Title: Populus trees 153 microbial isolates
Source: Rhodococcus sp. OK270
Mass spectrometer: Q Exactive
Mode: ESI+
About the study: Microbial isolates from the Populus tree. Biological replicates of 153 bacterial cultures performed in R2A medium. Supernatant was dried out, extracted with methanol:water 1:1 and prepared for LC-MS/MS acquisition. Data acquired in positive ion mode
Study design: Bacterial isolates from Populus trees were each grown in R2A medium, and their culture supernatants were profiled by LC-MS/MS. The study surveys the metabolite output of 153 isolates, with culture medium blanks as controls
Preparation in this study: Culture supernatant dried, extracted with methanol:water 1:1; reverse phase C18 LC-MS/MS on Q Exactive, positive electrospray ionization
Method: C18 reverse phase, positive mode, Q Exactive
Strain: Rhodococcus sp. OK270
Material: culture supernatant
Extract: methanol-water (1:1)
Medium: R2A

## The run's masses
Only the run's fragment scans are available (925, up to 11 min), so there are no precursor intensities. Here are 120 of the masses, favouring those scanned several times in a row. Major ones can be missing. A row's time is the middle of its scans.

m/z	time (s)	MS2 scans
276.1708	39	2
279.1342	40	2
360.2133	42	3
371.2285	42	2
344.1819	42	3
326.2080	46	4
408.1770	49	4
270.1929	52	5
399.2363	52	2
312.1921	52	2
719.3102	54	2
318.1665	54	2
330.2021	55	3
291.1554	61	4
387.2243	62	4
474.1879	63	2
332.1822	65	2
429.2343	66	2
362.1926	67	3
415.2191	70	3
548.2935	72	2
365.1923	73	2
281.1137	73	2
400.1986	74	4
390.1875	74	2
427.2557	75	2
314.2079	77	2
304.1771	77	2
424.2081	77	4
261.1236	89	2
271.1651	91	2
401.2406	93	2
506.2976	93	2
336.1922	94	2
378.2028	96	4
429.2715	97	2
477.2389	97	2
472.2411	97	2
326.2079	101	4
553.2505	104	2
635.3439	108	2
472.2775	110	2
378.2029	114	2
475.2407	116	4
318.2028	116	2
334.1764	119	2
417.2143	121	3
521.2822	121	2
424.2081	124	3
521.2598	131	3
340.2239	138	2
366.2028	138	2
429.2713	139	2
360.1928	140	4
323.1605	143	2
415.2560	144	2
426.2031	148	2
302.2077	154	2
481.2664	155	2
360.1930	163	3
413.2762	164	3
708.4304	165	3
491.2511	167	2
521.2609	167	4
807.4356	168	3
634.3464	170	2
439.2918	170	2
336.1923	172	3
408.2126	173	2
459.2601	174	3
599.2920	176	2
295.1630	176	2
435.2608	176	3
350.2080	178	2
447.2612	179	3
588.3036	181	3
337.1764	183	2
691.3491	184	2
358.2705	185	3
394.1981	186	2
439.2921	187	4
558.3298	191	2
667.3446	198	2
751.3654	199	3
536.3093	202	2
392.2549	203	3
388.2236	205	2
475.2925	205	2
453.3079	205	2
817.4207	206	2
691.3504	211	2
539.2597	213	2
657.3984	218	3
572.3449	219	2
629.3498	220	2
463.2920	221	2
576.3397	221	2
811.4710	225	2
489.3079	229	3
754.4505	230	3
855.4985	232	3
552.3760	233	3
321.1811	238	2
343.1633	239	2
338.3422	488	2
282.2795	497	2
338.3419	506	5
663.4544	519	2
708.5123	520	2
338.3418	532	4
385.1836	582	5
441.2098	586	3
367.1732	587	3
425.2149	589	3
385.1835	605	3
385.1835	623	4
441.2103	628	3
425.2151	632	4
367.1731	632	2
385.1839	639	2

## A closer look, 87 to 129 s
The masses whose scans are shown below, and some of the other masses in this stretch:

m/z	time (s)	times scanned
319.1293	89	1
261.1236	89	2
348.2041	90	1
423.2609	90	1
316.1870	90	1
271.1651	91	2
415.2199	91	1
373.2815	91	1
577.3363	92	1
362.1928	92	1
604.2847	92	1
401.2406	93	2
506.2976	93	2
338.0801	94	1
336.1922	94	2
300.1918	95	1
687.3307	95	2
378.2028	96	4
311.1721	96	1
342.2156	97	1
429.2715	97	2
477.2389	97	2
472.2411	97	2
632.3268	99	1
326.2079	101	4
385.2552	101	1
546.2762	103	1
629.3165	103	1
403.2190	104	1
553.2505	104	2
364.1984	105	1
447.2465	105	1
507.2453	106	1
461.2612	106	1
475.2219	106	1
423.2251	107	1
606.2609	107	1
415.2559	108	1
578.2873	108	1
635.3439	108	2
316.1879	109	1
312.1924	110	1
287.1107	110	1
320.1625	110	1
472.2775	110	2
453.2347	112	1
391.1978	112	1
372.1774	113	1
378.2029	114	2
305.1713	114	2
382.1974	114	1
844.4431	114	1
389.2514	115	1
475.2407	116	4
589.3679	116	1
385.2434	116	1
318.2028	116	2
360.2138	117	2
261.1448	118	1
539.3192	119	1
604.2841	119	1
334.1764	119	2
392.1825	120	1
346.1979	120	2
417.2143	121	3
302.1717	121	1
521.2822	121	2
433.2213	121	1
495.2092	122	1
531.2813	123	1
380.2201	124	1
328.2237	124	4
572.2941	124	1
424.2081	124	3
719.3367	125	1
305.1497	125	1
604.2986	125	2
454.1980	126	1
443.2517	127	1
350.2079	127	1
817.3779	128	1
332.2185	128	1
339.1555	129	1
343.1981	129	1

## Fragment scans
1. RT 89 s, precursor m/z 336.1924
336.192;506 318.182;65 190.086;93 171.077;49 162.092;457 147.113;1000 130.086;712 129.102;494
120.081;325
[M+H]+ of C17H25N3O4; a weak lead is CC(=O)NC(Cc1ccccc1)C(=O)NC(CCCCN)C(=O)O or something close to it.
Structure candidates for C17H25N3O4 [M+H]+, most likely first: CC(=O)NC(Cc1ccccc1)C(=O)NC(CCCCN)C(=O)O (37%); something else (63%)
Peaks: 130.086 C6H12NO2+; 147.113 C6H15N2O2+; 162.092 C10H12NO+; 171.077 C7H11N2O3+; 190.086 C11H12NO2+; 318.182 C17H24N3O3+ (H2O lost); 336.192 C17H26N3O4+ (precursor)

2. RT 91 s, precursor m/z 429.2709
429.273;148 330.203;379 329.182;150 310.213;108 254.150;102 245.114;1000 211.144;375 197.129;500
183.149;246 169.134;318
Composition C20H37N4O6+; not identified further. Class: Polypeptides.
Peaks: 169.134 C9H17N2O+; 183.149 C10H19N2O+; 197.129 C10H17N2O2+; 211.144 C11H19N2O2+; 245.114 C10H17N2O5+; 254.150 C12H20N3O3+; 310.213 C16H28N3O3+; 329.182 C14H25N4O5+; 330.203 C15H28N3O5+ (C5H9NO lost); 429.273 C20H37N4O6+ (precursor)

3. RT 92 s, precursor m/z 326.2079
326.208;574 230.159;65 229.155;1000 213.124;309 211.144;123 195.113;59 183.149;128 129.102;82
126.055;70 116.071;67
C16H28N3O4+; most likely C16H27N3O4 as [M+H]+. No structure assigned.
Structure candidates for C16H27N3O4 [M+H]+, most likely first: Pro-Ile-Pro, CCC(C)C(NC(=O)C1CCCN1)C(=O)N1CCCC1C(=O)O (20%); Pro-Pro-Ile, CCC(C)C(NC(=O)C1CCCN1C(=O)C1CCCN1)C(=O)O (11%); Pro-Leu-Pro, CC(C)CC(NC(=O)C1CCCN1)C(=O)N1CCCC1C(=O)O (8%); Pro-Pro-Leu, CC(C)CC(NC(=O)C1CCCN1C(=O)C1CCCN1)C(=O)O (5%); something else (56%)
Peaks: 116.071 C5H10NO2+; 126.055 C6H8NO2+; 183.149 C10H19N2O+; 195.113 C10H15N2O2+; 211.144 C11H19N2O2+; 213.124 C10H17N2O3+; 229.155 C11H21N2O3+ (C5H7NO lost); 326.208 C16H28N3O4+ (precursor)

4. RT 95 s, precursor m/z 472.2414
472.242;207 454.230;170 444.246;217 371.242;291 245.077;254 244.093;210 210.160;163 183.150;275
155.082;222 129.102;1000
Tentative composition C20H34N5O8+. A better scan would help confirm this.
Peaks: 155.082 C7H11N2O2+; 183.150 C10H19N2O+; 210.160 C11H20N3O+; 244.093 C9H14N3O5+; 245.077 C9H13N2O6+; 371.242 C18H33N3O5+•; 444.246 C19H34N5O7+ (CO lost); 454.230 C20H32N5O7+ (H2O lost); 472.242 C20H34N5O8+ (precursor)

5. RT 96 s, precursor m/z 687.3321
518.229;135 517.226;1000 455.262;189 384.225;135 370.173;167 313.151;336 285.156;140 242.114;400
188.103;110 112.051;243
C28H47N8O12+; most likely C28H46N8O12 as [M+H]+. No structure assigned.
Peaks: 112.051 C4H6N3O+; 188.103 C7H14N3O3+; 242.114 C10H16N3O4+; 370.173 C15H24N5O6+; 384.225 C17H30N5O5+; 517.226 C20H33N6O10+

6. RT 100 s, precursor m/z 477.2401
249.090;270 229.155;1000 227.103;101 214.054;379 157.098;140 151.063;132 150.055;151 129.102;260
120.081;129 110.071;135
C20H37N4O7S+; most likely C20H36N4O7S as [M+H]+. No structure assigned. Class: Polypeptides.
Structure candidates for C20H36N4O7S [M+H]+, most likely first: CCC(C)C(NC(=O)C1CCCN1C(=O)C(CCS(C)=O)NC(=O)C(N)C(C)O)C(=O)O (in silico) (8%); CC(C)CC(NC(=O)C1CCCN1C(=O)C(CCS(C)=O)NC(=O)C(N)C(C)O)C(=O)O (in silico) (3%); something else (89%)
Peaks: 110.071 C5H8N3+; 150.055 C8H8NO2+; 151.063 C8H9NO2+•; 157.098 C7H13N2O2+; 214.054 C9H12NO3S+; 227.103 C10H15N2O4+; 229.155 C11H21N2O3+

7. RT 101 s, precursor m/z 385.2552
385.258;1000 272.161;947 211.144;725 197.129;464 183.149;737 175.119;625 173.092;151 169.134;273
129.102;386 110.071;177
C17H33N6O4+; most likely C17H32N6O4 as [M+H]+. No structure assigned.
Peaks: 110.071 C5H8N3+; 169.134 C9H17N2O+; 173.092 C7H13N2O3+; 175.119 C6H15N4O2+; 183.149 C10H19N2O+; 197.129 C10H17N2O2+; 211.144 C11H19N2O2+; 272.161 C12H22N3O4+; 385.258 C17H33N6O4+ (precursor)

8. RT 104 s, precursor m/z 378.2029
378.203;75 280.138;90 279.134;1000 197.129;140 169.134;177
[M+H]+ of C19H27N3O5; a weak lead is Val-Pro-Tyr, CC(C)C(N)C(=O)N1CCCC1C(=O)NC(Cc1ccc(O)cc1)C(=O)O or something close to it.
Peaks: 169.134 C9H17N2O+; 197.129 C10H17N2O2+; 279.134 C14H19N2O4+ (C5H9NO lost); 378.203 C19H28N3O5+ (precursor)

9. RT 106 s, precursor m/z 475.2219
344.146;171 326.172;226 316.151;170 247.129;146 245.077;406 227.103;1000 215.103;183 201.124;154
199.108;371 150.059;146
C20H35N4O7S+; most likely C20H34N4O7S as [M+H]+. No structure assigned.
Peaks: 150.059 C5H12NO2S+; 199.108 C9H15N2O3+; 201.124 C9H17N2O3+; 215.103 C9H15N2O4+; 227.103 C10H15N2O4+; 245.077 C9H13N2O6+; 247.129 C10H19N2O5+; 316.151 C13H22N3O6+; 326.172 C15H24N3O5+; 344.146 C14H22N3O7+

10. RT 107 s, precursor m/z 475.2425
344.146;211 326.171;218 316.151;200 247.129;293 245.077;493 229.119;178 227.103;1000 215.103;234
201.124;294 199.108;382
Unknown.

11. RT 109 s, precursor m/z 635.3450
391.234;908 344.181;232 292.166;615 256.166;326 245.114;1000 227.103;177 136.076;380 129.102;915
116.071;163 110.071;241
Small ions: 116.071 C5H10NO2+, 110.071 C5H8N3+.

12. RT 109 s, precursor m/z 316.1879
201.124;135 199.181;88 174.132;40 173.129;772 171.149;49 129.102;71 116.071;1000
[M+H]+ of C14H25N3O5; a weak lead is Leu-Ser-Pro, CC(C)CC(N)C(=O)NC(CO)C(=O)N1CCCC1C(=O)O or something close to it.
Peaks: 116.071 C5H10NO2+; 171.149 C9H19N2O+; 173.129 C8H17N2O2+; 199.181 C11H23N2O+; 201.124 C9H17N2O3+

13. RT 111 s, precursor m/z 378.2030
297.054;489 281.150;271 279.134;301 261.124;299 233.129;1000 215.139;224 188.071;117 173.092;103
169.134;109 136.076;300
[M+H]+ of C19H27N3O5; a weak lead is Pro-Tyr-Val, CC(C)C(NC(=O)C(Cc1ccc(O)cc1)NC(=O)C1CCCN1)C(=O)O or something close to it.
Structure candidates for C19H27N3O5 [M+H]+, most likely first: Pro-Tyr-Val, CC(C)C(NC(=O)C(Cc1ccc(O)cc1)NC(=O)C1CCCN1)C(=O)O (33%); something else (67%)
Peaks: 169.134 C9H17N2O+; 173.092 C7H13N2O3+; 188.071 C11H10NO2+; 215.139 C10H19N2O3+; 233.129 C13H17N2O2+; 261.124 C14H17N2O3+; 279.134 C14H19N2O4+ (C5H9NO lost); 281.150 C14H21N2O4+ (C5H7NO lost)

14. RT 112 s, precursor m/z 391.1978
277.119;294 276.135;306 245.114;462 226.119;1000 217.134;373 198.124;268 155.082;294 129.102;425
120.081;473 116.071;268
C19H27N4O5+; most likely C19H26N4O5 as [M+H]+. No structure assigned.
Structure candidates for C19H26N4O5 [M+H]+, most likely first: Pro-Gln-Phe, NC(=O)CCC(NC(=O)C1CCCN1)C(=O)NC(Cc1ccccc1)C(=O)O (22%); CC(NC(=O)CNC(=O)C1CCCN1)C(=O)NC(Cc1ccccc1)C(=O)O (in silico) (8%); Pro-Phe-Gln, NC(=O)CCC(NC(=O)C(Cc1ccccc1)NC(=O)C1CCCN1)C(=O)O (7%); something else (63%)
Peaks: 116.071 C5H10NO2+; 155.082 C7H11N2O2+; 198.124 C9H16N3O2+; 217.134 C13H17N2O+; 226.119 C10H16N3O3+; 245.114 C10H17N2O5+; 276.135 C14H18N3O3+; 277.119 C14H17N2O4+

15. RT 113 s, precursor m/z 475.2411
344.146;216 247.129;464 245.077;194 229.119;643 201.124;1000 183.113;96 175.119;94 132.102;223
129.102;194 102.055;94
C20H35N4O9+; most likely C20H34N4O9 as [M+H]+. No structure assigned. A better scan would help confirm this.
Peaks: 102.055 C4H8NO2+; 132.102 C6H14NO2+; 175.119 C6H15N4O2+; 183.113 C9H15N2O2+; 201.124 C9H17N2O3+; 229.119 C10H17N2O4+; 245.077 C9H13N2O6+; 247.129 C10H19N2O5+; 344.146 C14H22N3O7+

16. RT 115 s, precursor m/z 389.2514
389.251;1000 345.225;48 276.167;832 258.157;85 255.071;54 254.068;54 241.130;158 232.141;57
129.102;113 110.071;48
C16H33N6O5+; most likely C16H32N6O5 as [M+H]+. No structure assigned. Class: Polypeptides.
Peaks: 110.071 C5H8N3+; 232.141 C8H18N5O3+; 241.130 C10H17N4O3+; 258.157 C10H20N5O3+; 276.167 C10H22N5O4+; 345.225 C14H29N6O4+ (C2H4O lost); 389.251 C16H33N6O5+ (precursor)

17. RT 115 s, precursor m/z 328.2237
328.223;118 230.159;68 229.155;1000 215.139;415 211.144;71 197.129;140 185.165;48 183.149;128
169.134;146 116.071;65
[M+H]+ of C16H29N3O4; a weak lead is Diprotin B, CC(C)CC(NC(=O)C1CCCN1C(=O)C(N)C(C)C)C(=O)O or something close to it. Class: Carboxylic acids and derivatives.
Structure candidates for C16H29N3O4 [M+H]+, most likely first: Diprotin B, CC(C)CC(NC(=O)C1CCCN1C(=O)C(N)C(C)C)C(=O)O (39%); CCC(C)C(NC(=O)C1CCCN1C(=O)C(N)C(C)C)C(=O)O (31%); something else (30%)
Peaks: 116.071 C5H10NO2+; 169.134 C9H17N2O+; 183.149 C10H19N2O+; 185.165 C10H21N2O+; 197.129 C10H17N2O2+; 211.144 C11H19N2O2+; 215.139 C10H19N2O3+; 229.155 C11H21N2O3+ (C5H9NO lost); 328.223 C16H30N3O4+ (precursor)

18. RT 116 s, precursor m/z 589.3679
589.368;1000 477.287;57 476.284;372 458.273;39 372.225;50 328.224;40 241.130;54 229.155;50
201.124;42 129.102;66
C25H49N8O8+; most likely C25H48N8O8 as [M+H]+. No structure assigned.
Peaks: 201.124 C9H17N2O3+; 229.155 C11H21N2O3+; 241.130 C10H17N4O3+; 328.224 C16H30N3O4+; 372.225 C16H30N5O5+; 458.273 C19H36N7O6+; 476.284 C19H38N7O7+; 589.368 C25H49N8O8+ (precursor)

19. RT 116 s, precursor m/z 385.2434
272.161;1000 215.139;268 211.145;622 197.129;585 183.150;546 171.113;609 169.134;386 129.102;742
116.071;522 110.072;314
C18H33N4O5+; most likely C18H32N4O5 as [M+H]+. No structure assigned. Class: Polypeptides.
Peaks: 110.072 C5H8N3+; 116.071 C5H10NO2+; 169.134 C9H17N2O+; 171.113 C8H15N2O2+; 183.150 C10H19N2O+; 197.129 C10H17N2O2+; 211.145 C11H19N2O2+; 215.139 C10H19N2O3+; 272.161 C12H22N3O4+

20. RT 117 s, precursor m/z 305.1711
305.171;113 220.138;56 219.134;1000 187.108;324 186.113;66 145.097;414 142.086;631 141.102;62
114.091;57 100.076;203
C13H25N2O6+; most likely C13H24N2O6 as [M+H]+. No structure assigned.
Peaks: 100.076 C5H10NO+; 114.091 C6H12NO+; 141.102 C7H13N2O+; 142.086 C7H12NO2+; 145.097 C6H13N2O2+; 186.113 C9H16NO3+; 187.108 C8H15N2O3+; 219.134 C9H19N2O4+ (C4H6O2 lost); 305.171 C13H25N2O6+ (precursor)

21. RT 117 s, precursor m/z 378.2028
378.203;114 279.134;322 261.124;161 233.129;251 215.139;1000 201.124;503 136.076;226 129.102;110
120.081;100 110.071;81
C19H28N3O5+; most likely C19H27N3O5 as [M+H]+. No structure assigned.
Peaks: 110.071 C5H8N3+; 201.124 C9H17N2O3+; 215.139 C10H19N2O3+; 233.129 C13H17N2O2+; 261.124 C14H17N2O3+; 279.134 C14H19N2O4+ (C5H9NO lost); 378.203 C19H28N3O5+ (precursor)

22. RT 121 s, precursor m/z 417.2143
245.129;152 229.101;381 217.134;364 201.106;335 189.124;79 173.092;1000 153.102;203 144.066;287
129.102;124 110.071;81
C21H29N4O5+; most likely C21H28N4O5 as [M+H]+. No structure assigned. A better scan would help confirm this.
Structure candidates for C21H28N4O5 [M+H]+, most likely first: O=C(O)CNC(=O)C1CCCN1C(=O)C(Cc1ccccc1)NC(=O)C1CCCN1 (38%); something else (62%)
Peaks: 110.071 C5H8N3+; 144.066 C6H10NO3+; 153.102 C8H13N2O+; 173.092 C7H13N2O3+; 189.124 C8H17N2O3+; 217.134 C13H17N2O+; 229.101 C18H13+; 245.129 C14H17N2O2+

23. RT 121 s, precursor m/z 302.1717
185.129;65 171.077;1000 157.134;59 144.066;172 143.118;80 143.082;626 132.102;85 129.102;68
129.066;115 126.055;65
C13H24N3O5+; most likely C13H23N3O5 as [M+H]+. No structure assigned. Class: Carboxylic acids and derivatives.
Peaks: 126.055 C6H8NO2+; 129.066 C5H9N2O2+; 132.102 C6H14NO2+; 143.082 C6H11N2O2+; 143.118 C7H15N2O+; 144.066 C6H10NO3+; 157.134 C8H17N2O+; 171.077 C7H11N2O3+; 185.129 C9H17N2O2+

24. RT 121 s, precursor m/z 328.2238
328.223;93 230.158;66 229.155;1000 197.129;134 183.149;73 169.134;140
[M+H]+ of C16H29N3O4; a weak lead is Diprotin B, CC(C)CC(NC(=O)C1CCCN1C(=O)C(N)C(C)C)C(=O)O or something close to it. Class: Carboxylic acids and derivatives.
Structure candidates for C16H29N3O4 [M+H]+, most likely first: Diprotin B, CC(C)CC(NC(=O)C1CCCN1C(=O)C(N)C(C)C)C(=O)O (40%); CCC(C)C(NC(=O)C1CCCN1C(=O)C(N)C(C)C)C(=O)O (31%); something else (29%)
Peaks: 169.134 C9H17N2O+; 183.149 C10H19N2O+; 197.129 C10H17N2O2+; 229.155 C11H21N2O3+ (C5H9NO lost); 328.223 C16H30N3O4+ (precursor)

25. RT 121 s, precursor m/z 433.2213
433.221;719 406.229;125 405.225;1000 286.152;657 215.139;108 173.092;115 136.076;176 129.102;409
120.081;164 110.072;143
C20H29N6O5+; most likely C20H28N6O5 as [M+H]+. No structure assigned. A better scan would help confirm this.
Peaks: 110.072 C5H8N3+; 173.092 C7H13N2O3+; 215.139 C10H19N2O3+; 286.152 C11H20N5O4+; 405.225 C19H29N6O4+ (CO lost); 433.221 C20H29N6O5+ (precursor)

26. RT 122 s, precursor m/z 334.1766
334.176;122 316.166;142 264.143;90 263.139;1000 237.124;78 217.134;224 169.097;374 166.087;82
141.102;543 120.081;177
[M+H]+ of C17H23N3O4; a weak lead is Ala-Pro-Phe, CC(N)C(=O)N1CCCC1C(=O)NC(Cc1ccccc1)C(=O)O or something close to it.
Peaks: 141.102 C7H13N2O+; 166.087 C9H12NO2+; 169.097 C8H13N2O2+; 217.134 C13H17N2O+; 237.124 C12H17N2O3+ (C5H7NO lost); 263.139 C14H19N2O3+ (C3H5NO lost); 316.166 C17H22N3O3+ (H2O lost); 334.176 C17H24N3O4+ (precursor)

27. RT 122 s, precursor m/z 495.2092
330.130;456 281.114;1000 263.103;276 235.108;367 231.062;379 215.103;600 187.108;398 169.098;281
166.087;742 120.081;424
C22H31N4O9+; most likely C22H30N4O9 as [M+H]+. No structure assigned.
Structure candidates for C22H30N4O9 [M+H]+, most likely first: CC(C)C(N)C(=O)NC(CC(=O)O)C(=O)NC(CC(=O)O)C(=O)NC(Cc1ccccc1)C(=O)O (in silico) (16%); something else (84%)
Peaks: 166.087 C9H12NO2+; 169.098 C8H13N2O2+; 187.108 C8H15N2O3+; 215.103 C9H15N2O4+; 231.062 C8H11N2O6+; 235.108 C12H15N2O3+; 263.103 C13H15N2O4+; 281.114 C13H17N2O5+; 330.130 C13H20N3O7+

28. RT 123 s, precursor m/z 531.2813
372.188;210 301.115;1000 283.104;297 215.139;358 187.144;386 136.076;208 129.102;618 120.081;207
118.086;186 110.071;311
Formula candidates: C27H39N4O7+, score 0.28. Small ions: 118.086 C5H12NO2+, 110.071 C5H8N3+.

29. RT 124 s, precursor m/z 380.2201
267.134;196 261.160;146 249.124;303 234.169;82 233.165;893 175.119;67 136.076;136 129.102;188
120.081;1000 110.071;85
Tentative composition C19H30N3O5+. A better scan would help confirm this.
Peaks: 110.071 C5H8N3+; 233.165 C14H21N2O+; 249.124 C13H17N2O3+; 261.160 C15H21N2O2+; 267.134 C13H19N2O4+

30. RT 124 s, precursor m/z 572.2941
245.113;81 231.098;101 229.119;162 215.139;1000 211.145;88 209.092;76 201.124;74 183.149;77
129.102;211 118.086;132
C25H42N5O10+; most likely C25H41N5O10 as [M+H]+. No structure assigned.
Peaks: 118.086 C5H12NO2+; 183.149 C10H19N2O+; 201.124 C9H17N2O3+; 209.092 C10H13N2O3+; 211.145 C11H19N2O2+; 215.139 C10H19N2O3+; 229.119 C10H17N2O4+; 231.098 C9H15N2O5+; 245.113 C10H17N2O5+

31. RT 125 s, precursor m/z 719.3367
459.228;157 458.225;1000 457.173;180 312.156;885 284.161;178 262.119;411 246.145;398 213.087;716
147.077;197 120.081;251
C32H47N8O11+; most likely C32H46N8O11 as [M+H]+. No structure assigned.
Structure candidates for C32H46N8O11 [M+H]+, most likely first: CC(C)C(NC(=O)C(CC(=O)O)NC(=O)C1CCCN1C(=O)C(CC(N)=O)NC(=O)C(N)Cc1ccccc1)C(=O)NC(CCC(N)=O)C(=O)O (in silico) (16%); something else (84%)
Peaks: 147.077 C5H11N2O3+; 213.087 C9H13N2O4+; 246.145 C10H20N3O4+; 262.119 C13H16N3O3+; 457.173 C22H25N4O7+; 458.225 C19H32N5O8+

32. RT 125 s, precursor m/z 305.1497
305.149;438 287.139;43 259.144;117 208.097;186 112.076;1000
C16H21N2O4+; most likely C16H20N2O4 as [M+H]+. No structure assigned. Class: Carboxylic acids and derivatives.
Structure candidates for C16H20N2O4 [M+H]+, most likely first: CC(=O)N1CCCC1C(=O)NC(Cc1ccccc1)C(=O)O (23%); CC(=O)NC(Cc1ccccc1)C(=O)N1CCCC1C(=O)O (4%); something else (73%)
Peaks: 112.076 C6H10NO+; 208.097 C11H14NO3+ (C5H7NO lost); 259.144 C15H19N2O2+ (CH2O2 lost); 287.139 C16H19N2O3+ (H2O lost); 305.149 C16H21N2O4+ (precursor)

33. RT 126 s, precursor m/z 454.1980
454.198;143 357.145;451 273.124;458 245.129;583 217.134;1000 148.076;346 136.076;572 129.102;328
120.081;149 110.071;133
C24H28N3O6+; most likely C24H27N3O6 as [M+H]+. No structure assigned.
Peaks: 110.071 C5H8N3+; 148.076 C9H10NO+; 217.134 C13H17N2O+; 245.129 C14H17N2O2+; 273.124 C15H17N2O3+; 357.145 C19H21N2O5+ (C5H7NO lost); 454.198 C24H28N3O6+ (precursor)

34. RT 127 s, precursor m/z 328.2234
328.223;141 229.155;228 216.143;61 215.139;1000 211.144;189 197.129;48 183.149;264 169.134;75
C16H30N3O4+; most likely C16H29N3O4 as [M+H]+. No structure assigned.
Structure candidates for C16H29N3O4 [M+H]+, most likely first: Ile-Pro-Val, CCC(C)C(N)C(=O)N1CCCC1C(=O)NC(C(=O)O)C(C)C (28%); Leu-Pro-Val, CC(C)CC(N)C(=O)N1CCCC1C(=O)NC(C(=O)O)C(C)C (14%); Diprotin B, CC(C)CC(NC(=O)C1CCCN1C(=O)C(N)C(C)C)C(=O)O (8%); CCC(C)C(NC(=O)C1CCCN1C(=O)C(N)C(C)C)C(=O)O (6%); something else (44%)
Peaks: 169.134 C9H17N2O+; 183.149 C10H19N2O+; 197.129 C10H17N2O2+; 211.144 C11H19N2O2+; 215.139 C10H19N2O3+; 229.155 C11H21N2O3+ (C5H9NO lost); 328.223 C16H30N3O4+ (precursor)

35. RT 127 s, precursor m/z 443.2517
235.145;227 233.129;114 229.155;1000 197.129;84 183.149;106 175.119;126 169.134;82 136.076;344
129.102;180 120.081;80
C20H35N4O7+; most likely C20H34N4O7 as [M+H]+. No structure assigned. A better scan would help confirm this.
Peaks: 169.134 C9H17N2O+; 175.119 C6H15N4O2+; 183.149 C10H19N2O+; 197.129 C10H17N2O2+; 229.155 C11H21N2O3+; 233.129 C13H17N2O2+; 235.145 C13H19N2O2+

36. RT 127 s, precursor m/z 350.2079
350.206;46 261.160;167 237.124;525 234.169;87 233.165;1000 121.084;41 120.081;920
C18H28N3O4+; most likely C18H27N3O4 as [M+H]+. No structure assigned. Class: Polypeptides.
Peaks: 233.165 C14H21N2O+; 237.124 C12H17N2O3+; 261.160 C15H21N2O2+ (C3H7NO2 lost); 350.206 C18H28N3O4+ (precursor)

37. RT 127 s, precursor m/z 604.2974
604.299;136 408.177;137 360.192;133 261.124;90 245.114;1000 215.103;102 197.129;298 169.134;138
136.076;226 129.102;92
C29H42N5O9+; most likely C29H41N5O9 as [M+H]+. No structure assigned. Class: Polypeptides.
Structure candidates for C29H41N5O9 [M+H]+, most likely first: CC(C)C(N)C(=O)N1CCCC1C(=O)NC(Cc1ccc(O)cc1)C(=O)N1CCCC1C(=O)NC(CCC(=O)O)C(=O)O (in silico) (22%); something else (78%)
Peaks: 169.134 C9H17N2O+; 197.129 C10H17N2O2+; 215.103 C9H15N2O4+; 245.114 C10H17N2O5+; 261.124 C14H17N2O3+; 360.192 C19H26N3O4+; 408.177 C19H26N3O7+; 604.299 C29H42N5O9+ (precursor)

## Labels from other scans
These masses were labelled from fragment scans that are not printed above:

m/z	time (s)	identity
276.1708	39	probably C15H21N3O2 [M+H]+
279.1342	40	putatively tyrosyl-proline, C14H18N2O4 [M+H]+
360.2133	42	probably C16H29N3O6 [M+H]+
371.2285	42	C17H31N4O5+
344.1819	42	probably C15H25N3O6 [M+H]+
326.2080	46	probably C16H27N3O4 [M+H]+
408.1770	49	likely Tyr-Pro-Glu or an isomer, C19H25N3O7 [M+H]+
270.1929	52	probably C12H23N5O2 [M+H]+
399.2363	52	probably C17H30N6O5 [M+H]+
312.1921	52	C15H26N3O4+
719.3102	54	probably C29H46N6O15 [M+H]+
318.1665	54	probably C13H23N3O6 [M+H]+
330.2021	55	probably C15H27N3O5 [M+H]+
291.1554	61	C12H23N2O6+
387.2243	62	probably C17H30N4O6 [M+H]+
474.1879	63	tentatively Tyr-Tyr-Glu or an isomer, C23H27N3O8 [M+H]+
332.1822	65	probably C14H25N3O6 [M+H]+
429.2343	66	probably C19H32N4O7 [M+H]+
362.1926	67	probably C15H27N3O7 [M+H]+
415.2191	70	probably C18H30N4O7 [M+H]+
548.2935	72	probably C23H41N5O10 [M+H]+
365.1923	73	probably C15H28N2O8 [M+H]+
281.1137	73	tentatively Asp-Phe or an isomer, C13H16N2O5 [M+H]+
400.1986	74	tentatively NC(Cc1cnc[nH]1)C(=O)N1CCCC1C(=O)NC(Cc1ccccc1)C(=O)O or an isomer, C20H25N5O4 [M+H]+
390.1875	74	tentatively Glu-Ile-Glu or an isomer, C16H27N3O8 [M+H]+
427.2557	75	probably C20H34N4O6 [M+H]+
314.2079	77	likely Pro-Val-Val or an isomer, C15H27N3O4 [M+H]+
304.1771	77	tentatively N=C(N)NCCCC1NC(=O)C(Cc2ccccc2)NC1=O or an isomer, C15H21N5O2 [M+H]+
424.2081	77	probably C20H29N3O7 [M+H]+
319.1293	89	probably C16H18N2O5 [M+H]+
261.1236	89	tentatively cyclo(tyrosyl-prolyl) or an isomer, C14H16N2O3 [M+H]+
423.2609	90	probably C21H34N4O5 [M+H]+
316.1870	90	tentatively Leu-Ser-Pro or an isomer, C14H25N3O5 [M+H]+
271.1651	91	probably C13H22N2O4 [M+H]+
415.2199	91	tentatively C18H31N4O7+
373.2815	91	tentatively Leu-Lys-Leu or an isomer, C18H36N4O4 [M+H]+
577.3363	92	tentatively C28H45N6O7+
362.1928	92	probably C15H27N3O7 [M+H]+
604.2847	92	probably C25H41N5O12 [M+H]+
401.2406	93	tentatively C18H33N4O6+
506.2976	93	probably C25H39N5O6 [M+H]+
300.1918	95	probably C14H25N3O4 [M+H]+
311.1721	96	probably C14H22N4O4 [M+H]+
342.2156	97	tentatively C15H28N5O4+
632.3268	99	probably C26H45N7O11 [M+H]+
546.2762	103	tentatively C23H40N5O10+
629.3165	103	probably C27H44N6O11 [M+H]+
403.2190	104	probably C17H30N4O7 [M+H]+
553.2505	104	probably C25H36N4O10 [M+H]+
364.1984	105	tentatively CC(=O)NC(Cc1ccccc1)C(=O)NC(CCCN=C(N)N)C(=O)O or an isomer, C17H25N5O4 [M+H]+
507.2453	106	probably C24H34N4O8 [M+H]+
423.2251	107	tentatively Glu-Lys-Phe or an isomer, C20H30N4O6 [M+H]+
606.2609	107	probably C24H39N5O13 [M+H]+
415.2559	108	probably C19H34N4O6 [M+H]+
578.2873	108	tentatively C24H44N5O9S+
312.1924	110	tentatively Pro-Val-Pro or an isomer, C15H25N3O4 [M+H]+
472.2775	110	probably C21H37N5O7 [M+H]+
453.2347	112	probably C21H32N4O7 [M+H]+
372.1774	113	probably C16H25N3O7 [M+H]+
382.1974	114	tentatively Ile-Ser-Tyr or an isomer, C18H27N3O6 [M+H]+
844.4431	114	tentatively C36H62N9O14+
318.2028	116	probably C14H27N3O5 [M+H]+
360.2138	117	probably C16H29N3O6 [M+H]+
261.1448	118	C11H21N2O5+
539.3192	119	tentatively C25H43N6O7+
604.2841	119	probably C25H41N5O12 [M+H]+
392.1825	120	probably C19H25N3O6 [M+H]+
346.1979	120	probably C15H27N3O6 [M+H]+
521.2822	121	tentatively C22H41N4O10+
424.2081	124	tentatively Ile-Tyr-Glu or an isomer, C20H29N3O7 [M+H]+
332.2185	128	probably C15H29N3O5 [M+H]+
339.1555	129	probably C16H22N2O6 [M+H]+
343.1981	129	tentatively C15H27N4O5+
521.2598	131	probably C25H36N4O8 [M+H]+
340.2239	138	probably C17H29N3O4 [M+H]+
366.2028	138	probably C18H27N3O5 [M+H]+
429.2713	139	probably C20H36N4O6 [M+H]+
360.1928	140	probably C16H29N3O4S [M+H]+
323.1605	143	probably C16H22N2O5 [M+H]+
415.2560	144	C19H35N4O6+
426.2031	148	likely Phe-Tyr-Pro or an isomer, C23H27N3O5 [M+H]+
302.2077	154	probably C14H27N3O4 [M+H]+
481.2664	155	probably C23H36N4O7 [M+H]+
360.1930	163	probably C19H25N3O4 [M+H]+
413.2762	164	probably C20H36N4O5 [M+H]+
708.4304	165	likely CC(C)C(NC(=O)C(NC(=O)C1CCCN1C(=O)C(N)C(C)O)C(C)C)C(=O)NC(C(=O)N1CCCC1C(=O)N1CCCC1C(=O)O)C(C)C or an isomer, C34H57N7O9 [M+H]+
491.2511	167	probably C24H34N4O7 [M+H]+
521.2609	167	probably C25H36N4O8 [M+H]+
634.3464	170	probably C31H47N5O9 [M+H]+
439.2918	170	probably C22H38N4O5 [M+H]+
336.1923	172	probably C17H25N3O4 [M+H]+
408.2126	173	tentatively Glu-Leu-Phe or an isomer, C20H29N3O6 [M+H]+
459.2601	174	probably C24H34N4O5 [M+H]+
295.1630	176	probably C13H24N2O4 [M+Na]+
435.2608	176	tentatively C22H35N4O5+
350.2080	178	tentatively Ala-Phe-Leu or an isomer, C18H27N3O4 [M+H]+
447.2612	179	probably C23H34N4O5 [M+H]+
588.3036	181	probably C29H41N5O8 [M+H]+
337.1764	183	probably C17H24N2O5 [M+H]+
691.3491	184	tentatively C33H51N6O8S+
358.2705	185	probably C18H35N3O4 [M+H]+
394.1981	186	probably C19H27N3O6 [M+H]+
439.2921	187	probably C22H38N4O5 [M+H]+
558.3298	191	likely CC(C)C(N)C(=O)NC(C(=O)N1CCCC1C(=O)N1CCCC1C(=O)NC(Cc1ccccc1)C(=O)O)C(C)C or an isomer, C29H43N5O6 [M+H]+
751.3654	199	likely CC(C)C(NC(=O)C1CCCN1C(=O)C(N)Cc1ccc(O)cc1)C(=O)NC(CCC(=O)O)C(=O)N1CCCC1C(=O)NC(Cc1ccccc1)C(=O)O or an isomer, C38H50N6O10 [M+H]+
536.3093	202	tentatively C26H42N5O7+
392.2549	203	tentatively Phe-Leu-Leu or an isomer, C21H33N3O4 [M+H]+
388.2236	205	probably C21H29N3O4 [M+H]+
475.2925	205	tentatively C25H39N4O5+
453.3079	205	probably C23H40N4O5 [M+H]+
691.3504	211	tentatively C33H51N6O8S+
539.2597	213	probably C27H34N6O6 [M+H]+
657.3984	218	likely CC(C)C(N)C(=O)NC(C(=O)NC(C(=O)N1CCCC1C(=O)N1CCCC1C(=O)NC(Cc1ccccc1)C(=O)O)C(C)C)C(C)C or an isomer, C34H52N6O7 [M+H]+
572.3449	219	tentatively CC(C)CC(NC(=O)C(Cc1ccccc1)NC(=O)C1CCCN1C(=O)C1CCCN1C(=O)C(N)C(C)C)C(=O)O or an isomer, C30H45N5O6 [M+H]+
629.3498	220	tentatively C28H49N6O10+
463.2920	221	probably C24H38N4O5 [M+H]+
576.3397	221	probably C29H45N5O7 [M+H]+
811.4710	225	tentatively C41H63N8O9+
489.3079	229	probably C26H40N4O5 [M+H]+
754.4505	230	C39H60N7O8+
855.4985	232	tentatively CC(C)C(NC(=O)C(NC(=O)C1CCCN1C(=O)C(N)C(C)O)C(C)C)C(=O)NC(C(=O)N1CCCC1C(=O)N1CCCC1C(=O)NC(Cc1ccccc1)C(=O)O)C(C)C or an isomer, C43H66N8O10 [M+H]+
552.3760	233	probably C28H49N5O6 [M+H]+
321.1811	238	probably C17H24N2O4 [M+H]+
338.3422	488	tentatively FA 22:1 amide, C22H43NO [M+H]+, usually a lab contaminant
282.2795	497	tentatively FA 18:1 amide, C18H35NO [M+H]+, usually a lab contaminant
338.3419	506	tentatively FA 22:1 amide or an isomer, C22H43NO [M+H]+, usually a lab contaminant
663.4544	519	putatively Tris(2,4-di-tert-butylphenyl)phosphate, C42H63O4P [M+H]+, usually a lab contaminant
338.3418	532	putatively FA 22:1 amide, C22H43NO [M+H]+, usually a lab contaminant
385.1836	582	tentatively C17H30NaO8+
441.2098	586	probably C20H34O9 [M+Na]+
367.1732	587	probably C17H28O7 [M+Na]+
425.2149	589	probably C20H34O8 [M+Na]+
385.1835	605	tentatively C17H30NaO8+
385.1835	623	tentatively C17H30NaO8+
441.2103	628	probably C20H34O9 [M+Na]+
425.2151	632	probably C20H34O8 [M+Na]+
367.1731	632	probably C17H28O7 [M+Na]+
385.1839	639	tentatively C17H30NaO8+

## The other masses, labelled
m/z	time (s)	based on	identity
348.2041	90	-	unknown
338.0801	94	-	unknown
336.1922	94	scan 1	tentatively CC(=O)NC(Cc1ccccc1)C(=O)NC(CCCCN)C(=O)O or an isomer, C17H25N3O4 [M+H]+
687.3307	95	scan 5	probably C28H46N8O12 [M+H]+
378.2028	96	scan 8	tentatively Val-Pro-Tyr or an isomer, C19H27N3O5 [M+H]+
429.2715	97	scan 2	C20H37N4O6+
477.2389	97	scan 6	probably C20H36N4O7S [M+H]+
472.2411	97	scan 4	tentatively C20H34N5O8+
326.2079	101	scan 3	probably C16H27N3O4 [M+H]+
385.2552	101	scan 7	probably C17H32N6O4 [M+H]+
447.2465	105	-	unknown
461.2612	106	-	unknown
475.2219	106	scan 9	probably C20H34N4O7S [M+H]+
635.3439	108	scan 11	unknown
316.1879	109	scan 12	tentatively Leu-Ser-Pro or an isomer, C14H25N3O5 [M+H]+
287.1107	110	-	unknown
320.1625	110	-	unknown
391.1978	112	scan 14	probably C19H26N4O5 [M+H]+
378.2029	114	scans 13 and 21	tentatively Pro-Tyr-Val or an isomer, C19H27N3O5 [M+H]+
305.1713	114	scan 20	probably C13H24N2O6 [M+H]+
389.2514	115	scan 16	probably C16H32N6O5 [M+H]+
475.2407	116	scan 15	probably C20H34N4O9 [M+H]+
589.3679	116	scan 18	probably C25H48N8O8 [M+H]+
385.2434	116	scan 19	probably C18H32N4O5 [M+H]+
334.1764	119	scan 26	tentatively Ala-Pro-Phe or an isomer, C17H23N3O4 [M+H]+
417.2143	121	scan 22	probably C21H28N4O5 [M+H]+
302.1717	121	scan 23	probably C13H23N3O5 [M+H]+
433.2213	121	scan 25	probably C20H28N6O5 [M+H]+
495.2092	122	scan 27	probably C22H30N4O9 [M+H]+
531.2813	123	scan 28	unknown
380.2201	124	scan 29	tentatively C19H30N3O5+
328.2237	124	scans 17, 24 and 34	tentatively Diprotin B or an isomer, C16H29N3O4 [M+H]+
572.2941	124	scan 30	probably C25H41N5O10 [M+H]+
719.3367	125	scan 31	probably C32H46N8O11 [M+H]+
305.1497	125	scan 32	probably C16H20N2O4 [M+H]+
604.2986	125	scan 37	probably C29H41N5O9 [M+H]+
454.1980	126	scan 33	probably C24H27N3O6 [M+H]+
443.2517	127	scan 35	probably C20H34N4O7 [M+H]+
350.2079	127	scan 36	probably C18H27N3O4 [M+H]+
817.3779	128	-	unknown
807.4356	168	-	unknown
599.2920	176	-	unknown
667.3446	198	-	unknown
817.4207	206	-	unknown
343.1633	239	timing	probably [M+Na]+ of the molecule that gives 321.1811 (C17H24N2O4)
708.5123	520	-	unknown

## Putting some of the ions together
- At 238 s, 2 masses probably come from one molecule, C17H24N2O4: 321.1811 [M+H]+ and 343.1633 [M+Na]+.